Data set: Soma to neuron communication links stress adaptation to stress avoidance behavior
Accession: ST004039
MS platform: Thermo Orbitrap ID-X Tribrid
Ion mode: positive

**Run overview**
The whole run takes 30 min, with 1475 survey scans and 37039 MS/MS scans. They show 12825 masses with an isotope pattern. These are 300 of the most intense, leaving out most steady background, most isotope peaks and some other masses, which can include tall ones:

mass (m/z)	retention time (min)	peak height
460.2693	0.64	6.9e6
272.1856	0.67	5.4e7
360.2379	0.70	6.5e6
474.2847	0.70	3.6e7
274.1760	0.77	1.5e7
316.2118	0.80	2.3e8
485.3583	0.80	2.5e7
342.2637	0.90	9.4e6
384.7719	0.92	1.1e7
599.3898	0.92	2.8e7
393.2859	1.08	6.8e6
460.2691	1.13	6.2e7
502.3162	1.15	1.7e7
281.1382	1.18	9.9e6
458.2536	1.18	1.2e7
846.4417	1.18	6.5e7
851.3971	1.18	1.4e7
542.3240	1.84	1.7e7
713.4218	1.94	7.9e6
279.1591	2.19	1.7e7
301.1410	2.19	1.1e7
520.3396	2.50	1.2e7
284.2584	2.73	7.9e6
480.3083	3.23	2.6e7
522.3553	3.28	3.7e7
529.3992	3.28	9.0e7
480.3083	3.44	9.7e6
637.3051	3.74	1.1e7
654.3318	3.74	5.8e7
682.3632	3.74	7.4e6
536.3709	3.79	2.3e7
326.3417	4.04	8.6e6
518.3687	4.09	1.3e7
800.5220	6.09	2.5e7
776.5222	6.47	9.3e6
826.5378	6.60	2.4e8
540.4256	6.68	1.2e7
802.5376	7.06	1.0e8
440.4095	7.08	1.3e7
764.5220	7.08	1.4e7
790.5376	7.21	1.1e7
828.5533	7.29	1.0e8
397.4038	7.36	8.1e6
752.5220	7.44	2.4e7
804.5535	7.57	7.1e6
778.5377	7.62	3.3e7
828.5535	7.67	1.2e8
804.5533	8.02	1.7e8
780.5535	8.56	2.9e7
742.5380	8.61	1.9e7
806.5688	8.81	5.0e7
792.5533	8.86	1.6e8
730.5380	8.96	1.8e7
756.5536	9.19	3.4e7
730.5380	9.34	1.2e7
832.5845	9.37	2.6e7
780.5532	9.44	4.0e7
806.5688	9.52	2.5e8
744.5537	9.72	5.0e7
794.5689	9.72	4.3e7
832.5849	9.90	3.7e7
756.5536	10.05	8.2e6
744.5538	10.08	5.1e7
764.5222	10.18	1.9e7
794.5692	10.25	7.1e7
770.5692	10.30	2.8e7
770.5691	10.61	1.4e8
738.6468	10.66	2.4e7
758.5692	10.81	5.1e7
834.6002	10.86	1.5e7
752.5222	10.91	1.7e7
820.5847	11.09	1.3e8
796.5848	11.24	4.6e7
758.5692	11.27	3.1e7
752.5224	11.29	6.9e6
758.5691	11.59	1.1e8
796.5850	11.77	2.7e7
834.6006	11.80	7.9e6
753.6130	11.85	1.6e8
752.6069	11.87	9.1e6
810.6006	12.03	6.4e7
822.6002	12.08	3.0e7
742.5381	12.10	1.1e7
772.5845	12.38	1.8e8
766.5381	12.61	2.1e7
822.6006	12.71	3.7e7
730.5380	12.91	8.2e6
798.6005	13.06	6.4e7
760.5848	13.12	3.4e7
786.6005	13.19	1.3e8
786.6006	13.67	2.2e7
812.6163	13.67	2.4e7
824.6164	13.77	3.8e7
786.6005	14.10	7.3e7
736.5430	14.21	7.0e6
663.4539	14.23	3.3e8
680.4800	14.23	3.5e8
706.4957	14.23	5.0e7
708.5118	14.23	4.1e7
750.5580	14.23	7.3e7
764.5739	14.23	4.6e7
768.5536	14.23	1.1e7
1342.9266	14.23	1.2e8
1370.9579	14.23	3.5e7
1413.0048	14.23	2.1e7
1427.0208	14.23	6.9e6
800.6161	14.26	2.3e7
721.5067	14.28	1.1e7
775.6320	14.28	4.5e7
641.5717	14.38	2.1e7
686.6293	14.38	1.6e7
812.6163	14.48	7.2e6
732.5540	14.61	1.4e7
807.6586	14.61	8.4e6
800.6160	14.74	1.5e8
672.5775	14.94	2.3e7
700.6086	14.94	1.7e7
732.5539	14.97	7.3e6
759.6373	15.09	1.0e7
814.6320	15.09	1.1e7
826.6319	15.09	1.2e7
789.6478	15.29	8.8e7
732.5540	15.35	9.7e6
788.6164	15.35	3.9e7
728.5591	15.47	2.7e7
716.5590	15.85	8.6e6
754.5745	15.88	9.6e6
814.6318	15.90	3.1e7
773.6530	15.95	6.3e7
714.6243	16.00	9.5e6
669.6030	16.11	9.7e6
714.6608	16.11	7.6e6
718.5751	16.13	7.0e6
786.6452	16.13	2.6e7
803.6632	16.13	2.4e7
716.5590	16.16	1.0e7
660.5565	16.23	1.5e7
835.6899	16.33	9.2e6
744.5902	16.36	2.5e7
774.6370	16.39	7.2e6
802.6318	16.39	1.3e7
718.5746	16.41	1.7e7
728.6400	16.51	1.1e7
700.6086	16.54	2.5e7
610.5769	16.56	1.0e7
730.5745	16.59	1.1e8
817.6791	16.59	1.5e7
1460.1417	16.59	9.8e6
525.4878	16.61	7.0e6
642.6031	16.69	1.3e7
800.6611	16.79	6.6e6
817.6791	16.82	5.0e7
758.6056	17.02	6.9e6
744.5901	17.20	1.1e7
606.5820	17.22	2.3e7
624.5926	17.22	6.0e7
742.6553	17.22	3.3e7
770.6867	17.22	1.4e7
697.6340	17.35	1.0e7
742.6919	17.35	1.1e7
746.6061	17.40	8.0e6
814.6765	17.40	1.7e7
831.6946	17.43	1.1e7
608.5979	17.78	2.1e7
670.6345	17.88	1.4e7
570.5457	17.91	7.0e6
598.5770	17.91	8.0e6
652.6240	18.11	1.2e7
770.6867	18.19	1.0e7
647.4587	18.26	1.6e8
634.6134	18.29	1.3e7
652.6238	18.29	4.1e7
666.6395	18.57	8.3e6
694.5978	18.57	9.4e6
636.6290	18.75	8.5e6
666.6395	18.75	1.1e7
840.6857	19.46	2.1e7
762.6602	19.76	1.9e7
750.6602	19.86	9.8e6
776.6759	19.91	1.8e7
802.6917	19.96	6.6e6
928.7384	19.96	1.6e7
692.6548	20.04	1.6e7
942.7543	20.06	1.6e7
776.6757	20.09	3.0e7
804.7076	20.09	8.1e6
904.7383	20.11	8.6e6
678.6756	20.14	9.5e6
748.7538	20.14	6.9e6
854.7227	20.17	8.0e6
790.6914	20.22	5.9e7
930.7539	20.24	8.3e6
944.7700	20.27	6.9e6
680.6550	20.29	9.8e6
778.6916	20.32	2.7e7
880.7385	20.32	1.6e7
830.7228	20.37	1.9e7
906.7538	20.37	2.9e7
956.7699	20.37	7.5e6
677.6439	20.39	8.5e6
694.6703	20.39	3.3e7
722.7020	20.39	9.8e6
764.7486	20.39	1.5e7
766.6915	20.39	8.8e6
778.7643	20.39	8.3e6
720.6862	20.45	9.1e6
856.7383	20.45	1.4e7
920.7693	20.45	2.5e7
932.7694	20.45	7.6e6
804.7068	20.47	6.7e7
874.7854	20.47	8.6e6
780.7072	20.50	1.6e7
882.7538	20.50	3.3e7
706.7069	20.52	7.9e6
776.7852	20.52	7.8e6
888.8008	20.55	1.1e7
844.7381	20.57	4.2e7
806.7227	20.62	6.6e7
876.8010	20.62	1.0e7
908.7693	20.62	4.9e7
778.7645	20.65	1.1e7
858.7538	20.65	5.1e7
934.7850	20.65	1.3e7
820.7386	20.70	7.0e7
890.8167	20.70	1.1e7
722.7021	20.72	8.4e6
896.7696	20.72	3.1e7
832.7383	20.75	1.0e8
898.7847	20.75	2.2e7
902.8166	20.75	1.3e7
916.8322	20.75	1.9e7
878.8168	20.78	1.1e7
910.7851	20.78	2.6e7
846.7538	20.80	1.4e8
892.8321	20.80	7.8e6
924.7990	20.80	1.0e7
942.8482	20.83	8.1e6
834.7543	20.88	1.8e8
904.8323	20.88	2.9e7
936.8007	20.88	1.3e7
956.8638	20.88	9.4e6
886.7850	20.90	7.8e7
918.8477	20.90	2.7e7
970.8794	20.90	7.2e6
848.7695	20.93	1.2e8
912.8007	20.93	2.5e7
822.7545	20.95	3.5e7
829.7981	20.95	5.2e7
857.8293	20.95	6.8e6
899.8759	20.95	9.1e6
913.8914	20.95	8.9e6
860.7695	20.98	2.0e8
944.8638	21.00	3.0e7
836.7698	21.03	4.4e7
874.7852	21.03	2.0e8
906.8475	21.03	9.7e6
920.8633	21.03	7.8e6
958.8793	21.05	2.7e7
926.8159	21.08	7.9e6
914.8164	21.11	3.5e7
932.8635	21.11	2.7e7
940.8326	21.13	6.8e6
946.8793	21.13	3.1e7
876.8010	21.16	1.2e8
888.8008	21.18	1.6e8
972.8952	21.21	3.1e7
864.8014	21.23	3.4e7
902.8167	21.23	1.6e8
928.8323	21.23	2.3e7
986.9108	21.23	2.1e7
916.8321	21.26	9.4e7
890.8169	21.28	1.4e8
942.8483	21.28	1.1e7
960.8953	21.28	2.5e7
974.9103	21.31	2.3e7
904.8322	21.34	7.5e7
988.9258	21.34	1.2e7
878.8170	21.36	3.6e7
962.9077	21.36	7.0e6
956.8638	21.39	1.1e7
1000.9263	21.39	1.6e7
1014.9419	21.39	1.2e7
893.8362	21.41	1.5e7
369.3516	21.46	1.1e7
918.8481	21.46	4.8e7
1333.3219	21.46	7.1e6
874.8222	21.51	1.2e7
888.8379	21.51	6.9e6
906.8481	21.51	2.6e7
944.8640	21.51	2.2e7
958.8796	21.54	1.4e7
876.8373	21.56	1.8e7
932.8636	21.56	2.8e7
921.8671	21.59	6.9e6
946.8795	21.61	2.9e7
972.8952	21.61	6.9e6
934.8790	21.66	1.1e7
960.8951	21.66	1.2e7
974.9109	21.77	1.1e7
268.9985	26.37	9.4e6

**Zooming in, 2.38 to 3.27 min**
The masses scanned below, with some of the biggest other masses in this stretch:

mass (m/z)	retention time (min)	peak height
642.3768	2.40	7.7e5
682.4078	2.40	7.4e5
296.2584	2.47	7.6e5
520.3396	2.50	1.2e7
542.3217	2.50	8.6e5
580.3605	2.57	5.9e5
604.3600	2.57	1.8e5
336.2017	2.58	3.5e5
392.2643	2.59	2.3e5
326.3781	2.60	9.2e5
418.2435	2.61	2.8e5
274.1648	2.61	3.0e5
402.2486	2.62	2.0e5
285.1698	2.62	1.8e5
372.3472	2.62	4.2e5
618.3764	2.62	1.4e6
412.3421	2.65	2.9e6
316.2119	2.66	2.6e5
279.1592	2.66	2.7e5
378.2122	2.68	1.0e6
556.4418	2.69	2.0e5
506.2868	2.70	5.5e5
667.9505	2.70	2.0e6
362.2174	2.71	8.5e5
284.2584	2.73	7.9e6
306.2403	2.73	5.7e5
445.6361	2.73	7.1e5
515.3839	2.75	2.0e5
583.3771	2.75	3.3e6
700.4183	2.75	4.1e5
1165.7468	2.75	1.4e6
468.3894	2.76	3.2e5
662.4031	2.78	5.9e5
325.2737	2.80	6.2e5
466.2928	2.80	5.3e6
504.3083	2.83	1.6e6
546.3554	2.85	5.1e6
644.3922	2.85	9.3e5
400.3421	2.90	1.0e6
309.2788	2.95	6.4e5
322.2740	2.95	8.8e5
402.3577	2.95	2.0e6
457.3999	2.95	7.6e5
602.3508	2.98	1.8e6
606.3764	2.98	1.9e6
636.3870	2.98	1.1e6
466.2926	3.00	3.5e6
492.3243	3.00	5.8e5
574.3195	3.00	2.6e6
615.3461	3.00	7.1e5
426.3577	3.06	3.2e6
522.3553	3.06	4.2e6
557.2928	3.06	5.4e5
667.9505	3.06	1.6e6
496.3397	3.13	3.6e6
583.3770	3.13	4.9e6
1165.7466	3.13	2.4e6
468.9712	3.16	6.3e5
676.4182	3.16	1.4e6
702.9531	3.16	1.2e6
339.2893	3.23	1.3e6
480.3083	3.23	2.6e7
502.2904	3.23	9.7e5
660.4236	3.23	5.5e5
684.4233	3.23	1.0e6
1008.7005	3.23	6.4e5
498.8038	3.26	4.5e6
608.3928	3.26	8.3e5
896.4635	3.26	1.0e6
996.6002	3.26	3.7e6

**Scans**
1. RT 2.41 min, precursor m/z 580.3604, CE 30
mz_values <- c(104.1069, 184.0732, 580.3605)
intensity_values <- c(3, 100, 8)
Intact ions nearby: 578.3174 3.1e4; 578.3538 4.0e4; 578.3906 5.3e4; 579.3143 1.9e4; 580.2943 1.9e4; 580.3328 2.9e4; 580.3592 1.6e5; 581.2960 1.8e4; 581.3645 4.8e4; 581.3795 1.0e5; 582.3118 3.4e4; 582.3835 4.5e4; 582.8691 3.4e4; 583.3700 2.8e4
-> Likely formula C28H54NO9P ([M+H]+, ion C28H55NO9P+). This scan alone may not settle the call.
Assigned peaks: 580.3605 C28H55NO9P+ precursor; 184.0732 C5H15NO4P+

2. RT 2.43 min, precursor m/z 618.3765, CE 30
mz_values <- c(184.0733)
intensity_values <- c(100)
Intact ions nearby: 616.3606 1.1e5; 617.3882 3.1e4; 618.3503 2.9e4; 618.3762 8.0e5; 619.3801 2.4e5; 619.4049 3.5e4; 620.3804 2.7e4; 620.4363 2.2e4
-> Ion formula probably C31H57NO9P+.
Assigned peaks: 184.0733 C5H15NO4P+

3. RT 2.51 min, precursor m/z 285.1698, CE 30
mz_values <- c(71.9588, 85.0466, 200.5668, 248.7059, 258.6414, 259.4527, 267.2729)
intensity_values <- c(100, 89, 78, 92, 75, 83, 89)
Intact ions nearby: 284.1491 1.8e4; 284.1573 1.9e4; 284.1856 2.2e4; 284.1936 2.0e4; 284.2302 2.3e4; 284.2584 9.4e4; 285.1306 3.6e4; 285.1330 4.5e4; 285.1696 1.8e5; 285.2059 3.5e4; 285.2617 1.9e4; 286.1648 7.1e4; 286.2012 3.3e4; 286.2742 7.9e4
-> Ion formula probably C15H25O5+. This scan alone may not settle the call. Much of the strong signal is not assigned to this ion.

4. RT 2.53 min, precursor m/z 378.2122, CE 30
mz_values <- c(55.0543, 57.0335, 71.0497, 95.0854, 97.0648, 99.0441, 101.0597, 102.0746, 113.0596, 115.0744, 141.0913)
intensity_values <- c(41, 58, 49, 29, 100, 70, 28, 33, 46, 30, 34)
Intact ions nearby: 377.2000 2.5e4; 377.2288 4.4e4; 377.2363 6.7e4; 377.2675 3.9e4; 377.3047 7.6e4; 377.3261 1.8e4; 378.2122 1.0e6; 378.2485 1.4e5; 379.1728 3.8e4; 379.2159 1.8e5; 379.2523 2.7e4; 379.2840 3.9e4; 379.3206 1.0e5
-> Likely formula C17H28O8 ([M+NH4]+, ion C17H32NO8+).
Candidates for C17H28O8 [M+NH4]+, with the chance of each: C(OCC(COCC1CO1)(COCC1CO1)COCC1CO1)C1CO1 0.28; CCC(=O)OCC(COC(=O)CC)(COC(=O)CC)COC(=O)CC 0.05; none of these 0.67
Assigned peaks: 141.0913 C8H13O2+; 115.0744 C6H11O2+; 113.0596 C6H9O2+; 101.0597 C5H9O2+; 99.0441 C5H7O2+; 97.0648 C6H9O+; 95.0854 C7H11+; 71.0497 C4H7O+; 57.0335 C3H5O+; 55.0543 C4H7+

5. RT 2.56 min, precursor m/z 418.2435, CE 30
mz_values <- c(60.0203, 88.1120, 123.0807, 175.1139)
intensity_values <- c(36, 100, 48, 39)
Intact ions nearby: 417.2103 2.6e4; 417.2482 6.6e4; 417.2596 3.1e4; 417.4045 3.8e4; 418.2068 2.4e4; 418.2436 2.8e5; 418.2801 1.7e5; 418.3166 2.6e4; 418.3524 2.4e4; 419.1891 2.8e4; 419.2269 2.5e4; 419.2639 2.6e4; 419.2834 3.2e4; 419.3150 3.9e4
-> Ion formula probably C20H36NO8+. This scan alone may not settle the call.
Assigned peaks: 123.0807 C8H11O+; 88.1120 C5H14N+

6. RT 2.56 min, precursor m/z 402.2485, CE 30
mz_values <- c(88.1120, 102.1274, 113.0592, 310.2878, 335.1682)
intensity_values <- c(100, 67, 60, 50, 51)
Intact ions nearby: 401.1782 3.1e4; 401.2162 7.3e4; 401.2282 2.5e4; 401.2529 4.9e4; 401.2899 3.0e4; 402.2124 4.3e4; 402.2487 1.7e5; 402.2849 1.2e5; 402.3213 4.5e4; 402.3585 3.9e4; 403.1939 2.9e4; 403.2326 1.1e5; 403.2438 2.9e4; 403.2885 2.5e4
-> Ion formula probably C20H36NO7+. This scan alone may not settle the call. The spectrum may be mixed.
Assigned peaks: 113.0592 C6H9O2+; 102.1274 C6H16N+; 88.1120 C5H14N+

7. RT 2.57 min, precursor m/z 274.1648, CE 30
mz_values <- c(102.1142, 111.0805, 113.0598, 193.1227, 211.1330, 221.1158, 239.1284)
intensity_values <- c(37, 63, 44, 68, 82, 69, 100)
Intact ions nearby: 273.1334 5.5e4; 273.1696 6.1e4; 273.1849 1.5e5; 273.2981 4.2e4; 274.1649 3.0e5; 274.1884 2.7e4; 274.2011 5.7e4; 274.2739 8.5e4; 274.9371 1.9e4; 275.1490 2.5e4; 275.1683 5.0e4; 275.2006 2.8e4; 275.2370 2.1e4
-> Likely formula C13H20O5 ([M+NH4]+, ion C13H24NO5+).
Assigned peaks: 211.1330 C12H19O3+; 193.1227 C12H17O2+; 113.0598 C6H9O2+; 111.0805 C7H11O+

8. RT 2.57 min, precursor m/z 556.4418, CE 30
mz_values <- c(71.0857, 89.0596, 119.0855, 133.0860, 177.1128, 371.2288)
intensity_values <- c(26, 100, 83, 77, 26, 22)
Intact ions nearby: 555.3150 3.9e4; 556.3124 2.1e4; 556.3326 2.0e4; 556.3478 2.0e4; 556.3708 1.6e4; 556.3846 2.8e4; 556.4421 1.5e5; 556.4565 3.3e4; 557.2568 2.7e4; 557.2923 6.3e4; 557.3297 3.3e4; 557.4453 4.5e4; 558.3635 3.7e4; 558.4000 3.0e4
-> Likely Octaethylene glycol monododecyl ether, CCCCCCCCCCCCOCCOCCOCCOCCOCCOCCOCCOCCO or a close isomer (C28H58O9, [M+NH4]+).
Assigned peaks: 177.1128 C8H17O4+; 133.0860 C6H13O3+; 119.0855 C9H11+; 89.0596 C4H9O2+; 71.0857 C5H11+

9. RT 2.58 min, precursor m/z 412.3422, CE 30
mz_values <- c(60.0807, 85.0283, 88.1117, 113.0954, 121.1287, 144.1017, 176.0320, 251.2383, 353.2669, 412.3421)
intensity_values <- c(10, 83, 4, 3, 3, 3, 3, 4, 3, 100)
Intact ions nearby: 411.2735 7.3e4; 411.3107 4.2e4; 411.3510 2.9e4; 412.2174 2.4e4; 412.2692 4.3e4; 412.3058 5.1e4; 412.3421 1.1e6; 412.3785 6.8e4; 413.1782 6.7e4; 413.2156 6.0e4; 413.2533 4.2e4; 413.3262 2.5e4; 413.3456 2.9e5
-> Lipid: CAR 17:1 (C24H45NO4, [M+H]+).
Assigned peaks: 412.3421 C24H46NO4+ precursor; 144.1017 C7H14NO2+; 88.1117 C5H14N+; 85.0283 C4H5O2+; 60.0807 C3H10N+

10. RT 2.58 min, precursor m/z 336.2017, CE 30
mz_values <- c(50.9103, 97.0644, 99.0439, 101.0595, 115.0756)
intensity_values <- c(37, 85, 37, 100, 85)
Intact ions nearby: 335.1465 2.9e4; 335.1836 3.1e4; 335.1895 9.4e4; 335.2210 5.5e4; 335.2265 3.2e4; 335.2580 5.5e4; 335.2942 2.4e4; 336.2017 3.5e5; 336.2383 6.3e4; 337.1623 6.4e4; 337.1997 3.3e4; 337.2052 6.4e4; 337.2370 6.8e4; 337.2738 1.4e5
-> Ion formula probably C15H30NO7+. This ion alone may not settle the call.
Assigned peaks: 115.0756 C6H11O2+; 101.0595 C5H9O2+; 99.0439 C5H7O2+; 97.0644 C6H9O+

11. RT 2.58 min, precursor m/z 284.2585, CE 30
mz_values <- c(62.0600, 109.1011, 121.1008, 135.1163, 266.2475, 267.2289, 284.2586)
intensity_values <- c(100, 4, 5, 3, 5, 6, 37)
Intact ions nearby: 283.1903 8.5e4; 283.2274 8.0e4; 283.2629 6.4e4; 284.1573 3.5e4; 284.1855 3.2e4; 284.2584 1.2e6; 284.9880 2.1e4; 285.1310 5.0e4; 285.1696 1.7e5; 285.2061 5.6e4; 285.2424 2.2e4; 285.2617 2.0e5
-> Lipid: NAE 15:1 (C17H33NO2, [M+H]+).
Assigned peaks: 284.2586 C17H34NO2+ precursor; 266.2475 C17H32NO+; 121.1008 C9H13+; 109.1011 C8H13+; 62.0600 C2H8NO+

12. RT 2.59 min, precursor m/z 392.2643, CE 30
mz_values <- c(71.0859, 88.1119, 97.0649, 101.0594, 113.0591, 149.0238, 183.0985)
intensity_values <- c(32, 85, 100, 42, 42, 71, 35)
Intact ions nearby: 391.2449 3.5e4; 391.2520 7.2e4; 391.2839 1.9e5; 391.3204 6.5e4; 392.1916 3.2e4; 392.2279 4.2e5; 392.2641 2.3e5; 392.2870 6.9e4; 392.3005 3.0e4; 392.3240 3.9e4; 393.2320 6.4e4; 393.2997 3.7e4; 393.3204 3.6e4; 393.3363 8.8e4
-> Ion formula probably C19H38NO7+. The spectrum may be mixed.
Assigned peaks: 149.0238 C8H5O3+; 113.0591 C6H9O2+; 101.0594 C5H9O2+; 97.0649 C6H9O+; 88.1119 C5H14N+; 71.0859 C5H11+

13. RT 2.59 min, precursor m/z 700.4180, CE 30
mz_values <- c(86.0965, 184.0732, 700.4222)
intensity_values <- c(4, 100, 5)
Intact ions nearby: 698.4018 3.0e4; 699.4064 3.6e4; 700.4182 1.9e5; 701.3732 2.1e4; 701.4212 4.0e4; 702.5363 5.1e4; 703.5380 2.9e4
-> Ion formula probably C36H63NO10P+. This ion alone may not settle the call.
Assigned peaks: 700.4222 C36H63NO10P+ precursor; 184.0732 C5H15NO4P+; 86.0965 C5H12N+

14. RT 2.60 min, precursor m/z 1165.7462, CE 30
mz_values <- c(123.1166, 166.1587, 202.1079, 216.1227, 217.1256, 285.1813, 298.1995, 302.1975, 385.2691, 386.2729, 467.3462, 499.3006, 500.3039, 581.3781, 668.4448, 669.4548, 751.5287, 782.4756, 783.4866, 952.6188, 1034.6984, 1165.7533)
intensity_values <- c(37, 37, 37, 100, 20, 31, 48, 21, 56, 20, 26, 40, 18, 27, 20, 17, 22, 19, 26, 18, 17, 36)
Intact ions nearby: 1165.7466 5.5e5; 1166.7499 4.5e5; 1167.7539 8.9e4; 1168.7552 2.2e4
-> Fragments with one fitting formula: 166.1587 C11H20N+, 123.1166 C9H15+. No formula scored well. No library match.

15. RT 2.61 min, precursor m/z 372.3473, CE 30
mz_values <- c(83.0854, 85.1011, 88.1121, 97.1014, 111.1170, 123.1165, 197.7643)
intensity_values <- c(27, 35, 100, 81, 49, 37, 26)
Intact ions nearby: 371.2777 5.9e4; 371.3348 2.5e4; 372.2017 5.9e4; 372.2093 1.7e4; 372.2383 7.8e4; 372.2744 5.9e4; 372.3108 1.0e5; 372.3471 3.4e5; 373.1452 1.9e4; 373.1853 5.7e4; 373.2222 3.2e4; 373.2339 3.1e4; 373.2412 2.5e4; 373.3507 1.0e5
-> Ion formula C22H46NO3+; adduct and structure open.
Assigned peaks: 123.1165 C9H15+; 111.1170 C8H15+; 97.1014 C7H13+; 88.1121 C5H14N+; 85.1011 C6H13+; 83.0854 C6H11+

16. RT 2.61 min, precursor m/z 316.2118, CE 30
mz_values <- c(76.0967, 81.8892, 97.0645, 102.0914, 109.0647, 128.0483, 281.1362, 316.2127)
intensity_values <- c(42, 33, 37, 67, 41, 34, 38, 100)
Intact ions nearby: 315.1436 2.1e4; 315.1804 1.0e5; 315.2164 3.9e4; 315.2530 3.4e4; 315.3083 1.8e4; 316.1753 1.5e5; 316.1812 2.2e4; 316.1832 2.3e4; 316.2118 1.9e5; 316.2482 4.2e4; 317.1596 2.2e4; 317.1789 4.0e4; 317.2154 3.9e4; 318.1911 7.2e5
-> Ion formula C16H30NO5+; adduct and structure open. This scan alone may not settle the call. The spectrum may be mixed.
Assigned peaks: 316.2127 C16H30NO5+ precursor; 128.0483 C9H6N+; 109.0647 C7H9O+; 102.0914 C5H12NO+; 97.0645 C6H9O+

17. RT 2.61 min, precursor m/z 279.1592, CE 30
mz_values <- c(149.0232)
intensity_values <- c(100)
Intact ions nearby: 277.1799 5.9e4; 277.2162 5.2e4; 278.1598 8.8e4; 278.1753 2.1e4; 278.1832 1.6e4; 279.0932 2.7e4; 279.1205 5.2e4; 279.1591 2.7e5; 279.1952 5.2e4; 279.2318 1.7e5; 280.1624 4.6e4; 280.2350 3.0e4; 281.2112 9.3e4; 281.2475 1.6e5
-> Ion formula C16H23O4+; adduct and structure open.
Candidates for C16H22O4 [M+H]+, with the chance of each: Dibutyl phthalate, CCCCOC(=O)c1ccccc1C(=O)OCCCC 0.26; Octyl hydrogen phthalate, CCCCCCCCOC(=O)c1ccccc1C(=O)O 0.05; Diisobutyl phthalate, CC(C)COC(=O)c1ccccc1C(=O)OCC(C)C 0.04; none of these 0.65
Assigned peaks: 149.0232 C8H5O3+

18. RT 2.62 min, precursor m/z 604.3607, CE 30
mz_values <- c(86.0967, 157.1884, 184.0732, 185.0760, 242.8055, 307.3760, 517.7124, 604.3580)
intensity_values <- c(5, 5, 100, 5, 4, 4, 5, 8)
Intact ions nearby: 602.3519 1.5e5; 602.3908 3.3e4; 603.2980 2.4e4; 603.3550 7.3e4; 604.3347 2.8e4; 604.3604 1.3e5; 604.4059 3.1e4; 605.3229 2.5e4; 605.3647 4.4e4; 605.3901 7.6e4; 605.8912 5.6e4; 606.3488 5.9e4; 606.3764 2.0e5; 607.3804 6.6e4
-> Ion formula probably C30H55NO9P+.
Assigned peaks: 604.3580 C30H55NO9P+ precursor; 184.0732 C5H15NO4P+; 86.0967 C5H12N+

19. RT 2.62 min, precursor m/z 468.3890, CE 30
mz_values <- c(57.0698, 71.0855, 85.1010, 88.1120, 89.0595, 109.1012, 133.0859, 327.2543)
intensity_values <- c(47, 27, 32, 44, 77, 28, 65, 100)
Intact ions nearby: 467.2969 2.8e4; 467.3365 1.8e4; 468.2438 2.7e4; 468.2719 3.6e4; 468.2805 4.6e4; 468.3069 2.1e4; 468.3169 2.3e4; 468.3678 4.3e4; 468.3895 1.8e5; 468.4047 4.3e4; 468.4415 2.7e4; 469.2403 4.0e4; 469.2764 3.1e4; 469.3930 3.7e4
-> Ion formula C24H54NO7+; adduct and structure open. The spectrum may be mixed.
Assigned peaks: 109.1012 C8H13+; 85.1010 C6H13+; 71.0855 C5H11+; 57.0698 C4H9+

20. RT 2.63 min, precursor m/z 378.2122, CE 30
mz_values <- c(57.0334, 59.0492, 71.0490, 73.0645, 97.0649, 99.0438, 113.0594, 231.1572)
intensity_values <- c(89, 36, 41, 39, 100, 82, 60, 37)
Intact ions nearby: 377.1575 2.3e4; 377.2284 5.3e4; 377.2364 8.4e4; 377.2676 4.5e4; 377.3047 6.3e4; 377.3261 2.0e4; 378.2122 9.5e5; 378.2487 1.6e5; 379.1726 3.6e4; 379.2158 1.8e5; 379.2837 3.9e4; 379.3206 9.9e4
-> Ion formula probably C17H32NO8+.
Assigned peaks: 113.0594 C6H9O2+; 99.0438 C5H7O2+; 97.0649 C6H9O+; 73.0645 C4H9O+; 71.0490 C4H7O+; 59.0492 C3H7O+; 57.0334 C3H5O+

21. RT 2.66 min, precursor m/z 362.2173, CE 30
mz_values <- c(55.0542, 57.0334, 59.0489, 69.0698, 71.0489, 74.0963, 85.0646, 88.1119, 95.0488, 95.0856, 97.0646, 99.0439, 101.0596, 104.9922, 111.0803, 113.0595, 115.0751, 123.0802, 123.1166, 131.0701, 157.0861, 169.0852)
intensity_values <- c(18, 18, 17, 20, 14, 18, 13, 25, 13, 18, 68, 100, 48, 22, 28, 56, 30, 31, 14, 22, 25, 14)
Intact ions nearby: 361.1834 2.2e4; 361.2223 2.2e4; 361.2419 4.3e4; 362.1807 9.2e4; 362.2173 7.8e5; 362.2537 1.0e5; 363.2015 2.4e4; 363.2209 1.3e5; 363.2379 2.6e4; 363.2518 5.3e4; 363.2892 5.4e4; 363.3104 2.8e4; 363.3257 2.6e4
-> Ion formula C17H32NO7+; adduct and structure open.
Assigned peaks: 169.0852 C9H13O3+; 157.0861 C8H13O3+; 131.0701 C6H11O3+; 123.1166 C9H15+; 123.0802 C8H11O+; 115.0751 C6H11O2+; 113.0595 C6H9O2+; 111.0803 C7H11O+; 101.0596 C5H9O2+; 99.0439 C5H7O2+; 97.0646 C6H9O+; 95.0856 C7H11+; 95.0488 C6H7O+; 85.0646 C5H9O+; 71.0489 C4H7O+; 69.0698 C5H9+; 59.0489 C3H7O+; 57.0334 C3H5O+; 55.0542 C4H7+

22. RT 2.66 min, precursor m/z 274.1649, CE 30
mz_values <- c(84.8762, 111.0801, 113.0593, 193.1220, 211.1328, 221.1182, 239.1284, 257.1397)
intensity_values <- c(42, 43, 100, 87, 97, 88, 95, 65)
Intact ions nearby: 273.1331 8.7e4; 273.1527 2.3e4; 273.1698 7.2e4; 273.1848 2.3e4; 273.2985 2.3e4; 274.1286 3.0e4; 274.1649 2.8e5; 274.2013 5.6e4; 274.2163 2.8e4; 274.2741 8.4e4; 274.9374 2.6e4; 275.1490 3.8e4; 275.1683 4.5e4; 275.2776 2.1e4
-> Likely formula C13H20O5 ([M+NH4]+, ion C13H24NO5+).
Candidates for C13H20O5 [M+NH4]+, with the chance of each: CC1CC(C)(C2OC(=O)C(C)C(O)C2C)OC1=O 0.19; CC(=O)C1(C)CC2(O)CC(C)(C(C)=O)OC2(C)O1 0.08; none of these 0.73
Assigned peaks: 211.1328 C12H19O3+; 193.1220 C12H17O2+; 113.0593 C6H9O2+; 111.0801 C7H11O+

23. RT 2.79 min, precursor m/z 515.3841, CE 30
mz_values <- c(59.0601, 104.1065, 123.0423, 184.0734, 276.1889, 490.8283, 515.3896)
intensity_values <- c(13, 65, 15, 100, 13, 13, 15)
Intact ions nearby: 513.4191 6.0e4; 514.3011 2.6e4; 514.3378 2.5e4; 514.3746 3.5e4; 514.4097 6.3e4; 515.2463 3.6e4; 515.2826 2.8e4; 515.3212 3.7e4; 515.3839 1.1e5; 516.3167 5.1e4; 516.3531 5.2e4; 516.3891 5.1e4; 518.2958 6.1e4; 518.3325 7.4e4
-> Fragments with one fitting formula: 104.1065 C5H14NO+, 59.0601 C2H7N2+. Commonly read as 104.1065 (choline), though other structures fit. No formula scored well. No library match.

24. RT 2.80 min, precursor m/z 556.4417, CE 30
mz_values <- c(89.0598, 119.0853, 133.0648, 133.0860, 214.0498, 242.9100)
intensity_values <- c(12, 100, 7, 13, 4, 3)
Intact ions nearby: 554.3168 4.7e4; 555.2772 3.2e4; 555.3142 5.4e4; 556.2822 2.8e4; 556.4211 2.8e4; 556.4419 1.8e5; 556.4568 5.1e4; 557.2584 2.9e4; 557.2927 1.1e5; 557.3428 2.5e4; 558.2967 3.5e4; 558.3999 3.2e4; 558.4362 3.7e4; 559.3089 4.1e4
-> Likely Octaethylene glycol monododecyl ether, CCCCCCCCCCCCOCCOCCOCCOCCOCCOCCOCCOCCO or a close isomer (C28H58O9, [M+NH4]+).
Assigned peaks: 133.0860 C6H13O3+; 133.0648 C9H9O+; 119.0853 C9H11+; 89.0598 C4H9O2+

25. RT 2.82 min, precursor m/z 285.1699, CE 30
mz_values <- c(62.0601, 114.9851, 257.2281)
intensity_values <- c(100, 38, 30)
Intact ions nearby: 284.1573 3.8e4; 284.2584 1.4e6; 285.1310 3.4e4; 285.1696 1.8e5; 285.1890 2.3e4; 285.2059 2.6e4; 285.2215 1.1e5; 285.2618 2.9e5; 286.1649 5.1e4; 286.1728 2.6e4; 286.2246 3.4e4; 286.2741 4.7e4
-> Ion formula probably C15H25O5+. This scan alone may not settle the call. Much of the strong signal is not assigned to this ion. The spectrum may be mixed.

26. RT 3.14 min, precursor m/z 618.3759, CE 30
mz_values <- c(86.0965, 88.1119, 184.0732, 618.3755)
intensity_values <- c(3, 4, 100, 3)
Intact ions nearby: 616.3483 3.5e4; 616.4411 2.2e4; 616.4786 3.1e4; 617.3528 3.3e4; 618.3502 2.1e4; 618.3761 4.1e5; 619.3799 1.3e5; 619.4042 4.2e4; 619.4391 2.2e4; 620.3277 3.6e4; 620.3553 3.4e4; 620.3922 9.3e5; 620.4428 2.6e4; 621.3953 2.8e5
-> Ion formula probably C31H57NO9P+.
Assigned peaks: 618.3755 C31H57NO9P+ precursor; 184.0732 C5H15NO4P+

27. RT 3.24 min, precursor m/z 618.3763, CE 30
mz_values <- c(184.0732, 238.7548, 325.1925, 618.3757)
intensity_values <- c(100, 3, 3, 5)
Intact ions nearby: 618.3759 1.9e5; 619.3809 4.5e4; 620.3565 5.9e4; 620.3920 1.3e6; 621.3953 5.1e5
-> Ion formula probably C31H57NO9P+.
Assigned peaks: 618.3757 C31H57NO9P+ precursor; 184.0732 C5H15NO4P+

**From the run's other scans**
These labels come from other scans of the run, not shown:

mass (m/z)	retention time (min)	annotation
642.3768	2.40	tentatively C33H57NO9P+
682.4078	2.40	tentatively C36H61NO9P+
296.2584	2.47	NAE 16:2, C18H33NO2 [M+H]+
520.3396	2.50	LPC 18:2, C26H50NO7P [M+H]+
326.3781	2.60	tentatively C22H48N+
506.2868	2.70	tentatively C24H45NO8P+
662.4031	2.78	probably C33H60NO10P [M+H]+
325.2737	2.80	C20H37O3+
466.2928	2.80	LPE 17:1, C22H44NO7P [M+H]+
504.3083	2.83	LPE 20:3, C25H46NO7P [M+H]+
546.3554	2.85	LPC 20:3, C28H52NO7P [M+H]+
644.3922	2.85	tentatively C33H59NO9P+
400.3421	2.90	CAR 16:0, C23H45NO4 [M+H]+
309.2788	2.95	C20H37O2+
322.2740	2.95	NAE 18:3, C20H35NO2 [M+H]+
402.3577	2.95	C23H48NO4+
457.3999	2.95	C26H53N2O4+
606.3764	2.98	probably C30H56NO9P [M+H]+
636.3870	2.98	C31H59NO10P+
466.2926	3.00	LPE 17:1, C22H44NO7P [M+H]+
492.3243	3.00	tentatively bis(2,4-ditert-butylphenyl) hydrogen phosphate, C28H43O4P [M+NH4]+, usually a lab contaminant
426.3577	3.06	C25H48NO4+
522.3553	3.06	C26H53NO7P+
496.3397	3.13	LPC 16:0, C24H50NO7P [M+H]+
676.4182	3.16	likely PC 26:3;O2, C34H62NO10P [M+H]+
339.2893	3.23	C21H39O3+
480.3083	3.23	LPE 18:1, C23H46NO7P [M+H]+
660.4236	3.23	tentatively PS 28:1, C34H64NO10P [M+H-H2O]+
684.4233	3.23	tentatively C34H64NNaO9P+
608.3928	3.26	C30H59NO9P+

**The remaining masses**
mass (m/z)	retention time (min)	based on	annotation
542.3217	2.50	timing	probably [M+Na]+ of the molecule that gives 520.3396 (LPC 18:2)
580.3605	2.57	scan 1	probably C28H54NO9P [M+H]+
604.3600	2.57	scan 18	tentatively C30H55NO9P+
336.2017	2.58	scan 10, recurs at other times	tentatively C15H30NO7+ (perhaps background, or a peak's tail)
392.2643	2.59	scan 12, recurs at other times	tentatively C19H38NO7+ (the spectrum may be mixed) (perhaps background, or a peak's tail)
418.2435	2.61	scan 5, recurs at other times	tentatively C20H36NO8+ (perhaps background, or a peak's tail)
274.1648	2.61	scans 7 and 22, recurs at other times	probably C13H20O5 [M+NH4]+ (perhaps background, or a peak's tail)
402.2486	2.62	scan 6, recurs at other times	tentatively C20H36NO7+ (the spectrum may be mixed) (perhaps background, or a peak's tail)
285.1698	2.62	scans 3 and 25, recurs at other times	tentatively C15H25O5+ (the spectrum may be mixed) (perhaps background, or a peak's tail)
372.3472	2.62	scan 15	C22H46NO3+
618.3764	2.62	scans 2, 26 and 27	tentatively C31H57NO9P+
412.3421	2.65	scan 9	CAR 17:1, C24H45NO4 [M+H]+
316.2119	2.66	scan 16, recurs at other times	probably C16H30NO5+ (the spectrum may be mixed) (perhaps background, or a peak's tail)
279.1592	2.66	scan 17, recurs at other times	C16H23O4+ (perhaps background, or a peak's tail)
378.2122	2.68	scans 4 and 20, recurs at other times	probably C17H28O8 [M+NH4]+ (perhaps background, or a peak's tail)
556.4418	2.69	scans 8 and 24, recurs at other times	likely Octaethylene glycol monododecyl ether or an isomer, C28H58O9 [M+NH4]+, usually a lab contaminant (perhaps background, or a peak's tail)
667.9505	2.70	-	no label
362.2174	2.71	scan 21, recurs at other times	C17H32NO7+ (perhaps background, or a peak's tail)
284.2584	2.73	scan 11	NAE 15:1, C17H33NO2 [M+H]+
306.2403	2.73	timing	probably [M+Na]+ of the molecule that gives 284.2584 (NAE 15:1)
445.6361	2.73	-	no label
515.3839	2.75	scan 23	no label
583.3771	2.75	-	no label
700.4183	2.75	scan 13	tentatively C36H63NO10P+
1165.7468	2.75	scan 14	no label
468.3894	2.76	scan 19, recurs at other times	C24H54NO7+ (the spectrum may be mixed) (perhaps background, or a peak's tail)
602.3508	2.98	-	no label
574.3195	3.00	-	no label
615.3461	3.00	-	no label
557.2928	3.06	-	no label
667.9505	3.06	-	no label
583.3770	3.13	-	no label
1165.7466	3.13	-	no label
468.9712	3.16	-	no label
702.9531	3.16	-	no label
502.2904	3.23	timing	probably [M+Na]+ of the molecule that gives 480.3083 (LPE 18:1)
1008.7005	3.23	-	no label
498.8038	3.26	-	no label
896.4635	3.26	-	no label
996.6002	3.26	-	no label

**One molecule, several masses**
- At 2.50 min, 2 masses probably come from one molecule, LPC 18:2 (C26H50NO7P): 520.3396 [M+H]+ and 542.3217 [M+Na]+.
- At 2.73 min, 2 masses probably come from one molecule, NAE 15:1 (C17H33NO2): 284.2584 [M+H]+ and 306.2403 [M+Na]+.
- At 3.23 min, 2 masses probably come from one molecule, LPE 18:1 (C23H46NO7P): 480.3083 [M+H]+ and 502.2904 [M+Na]+.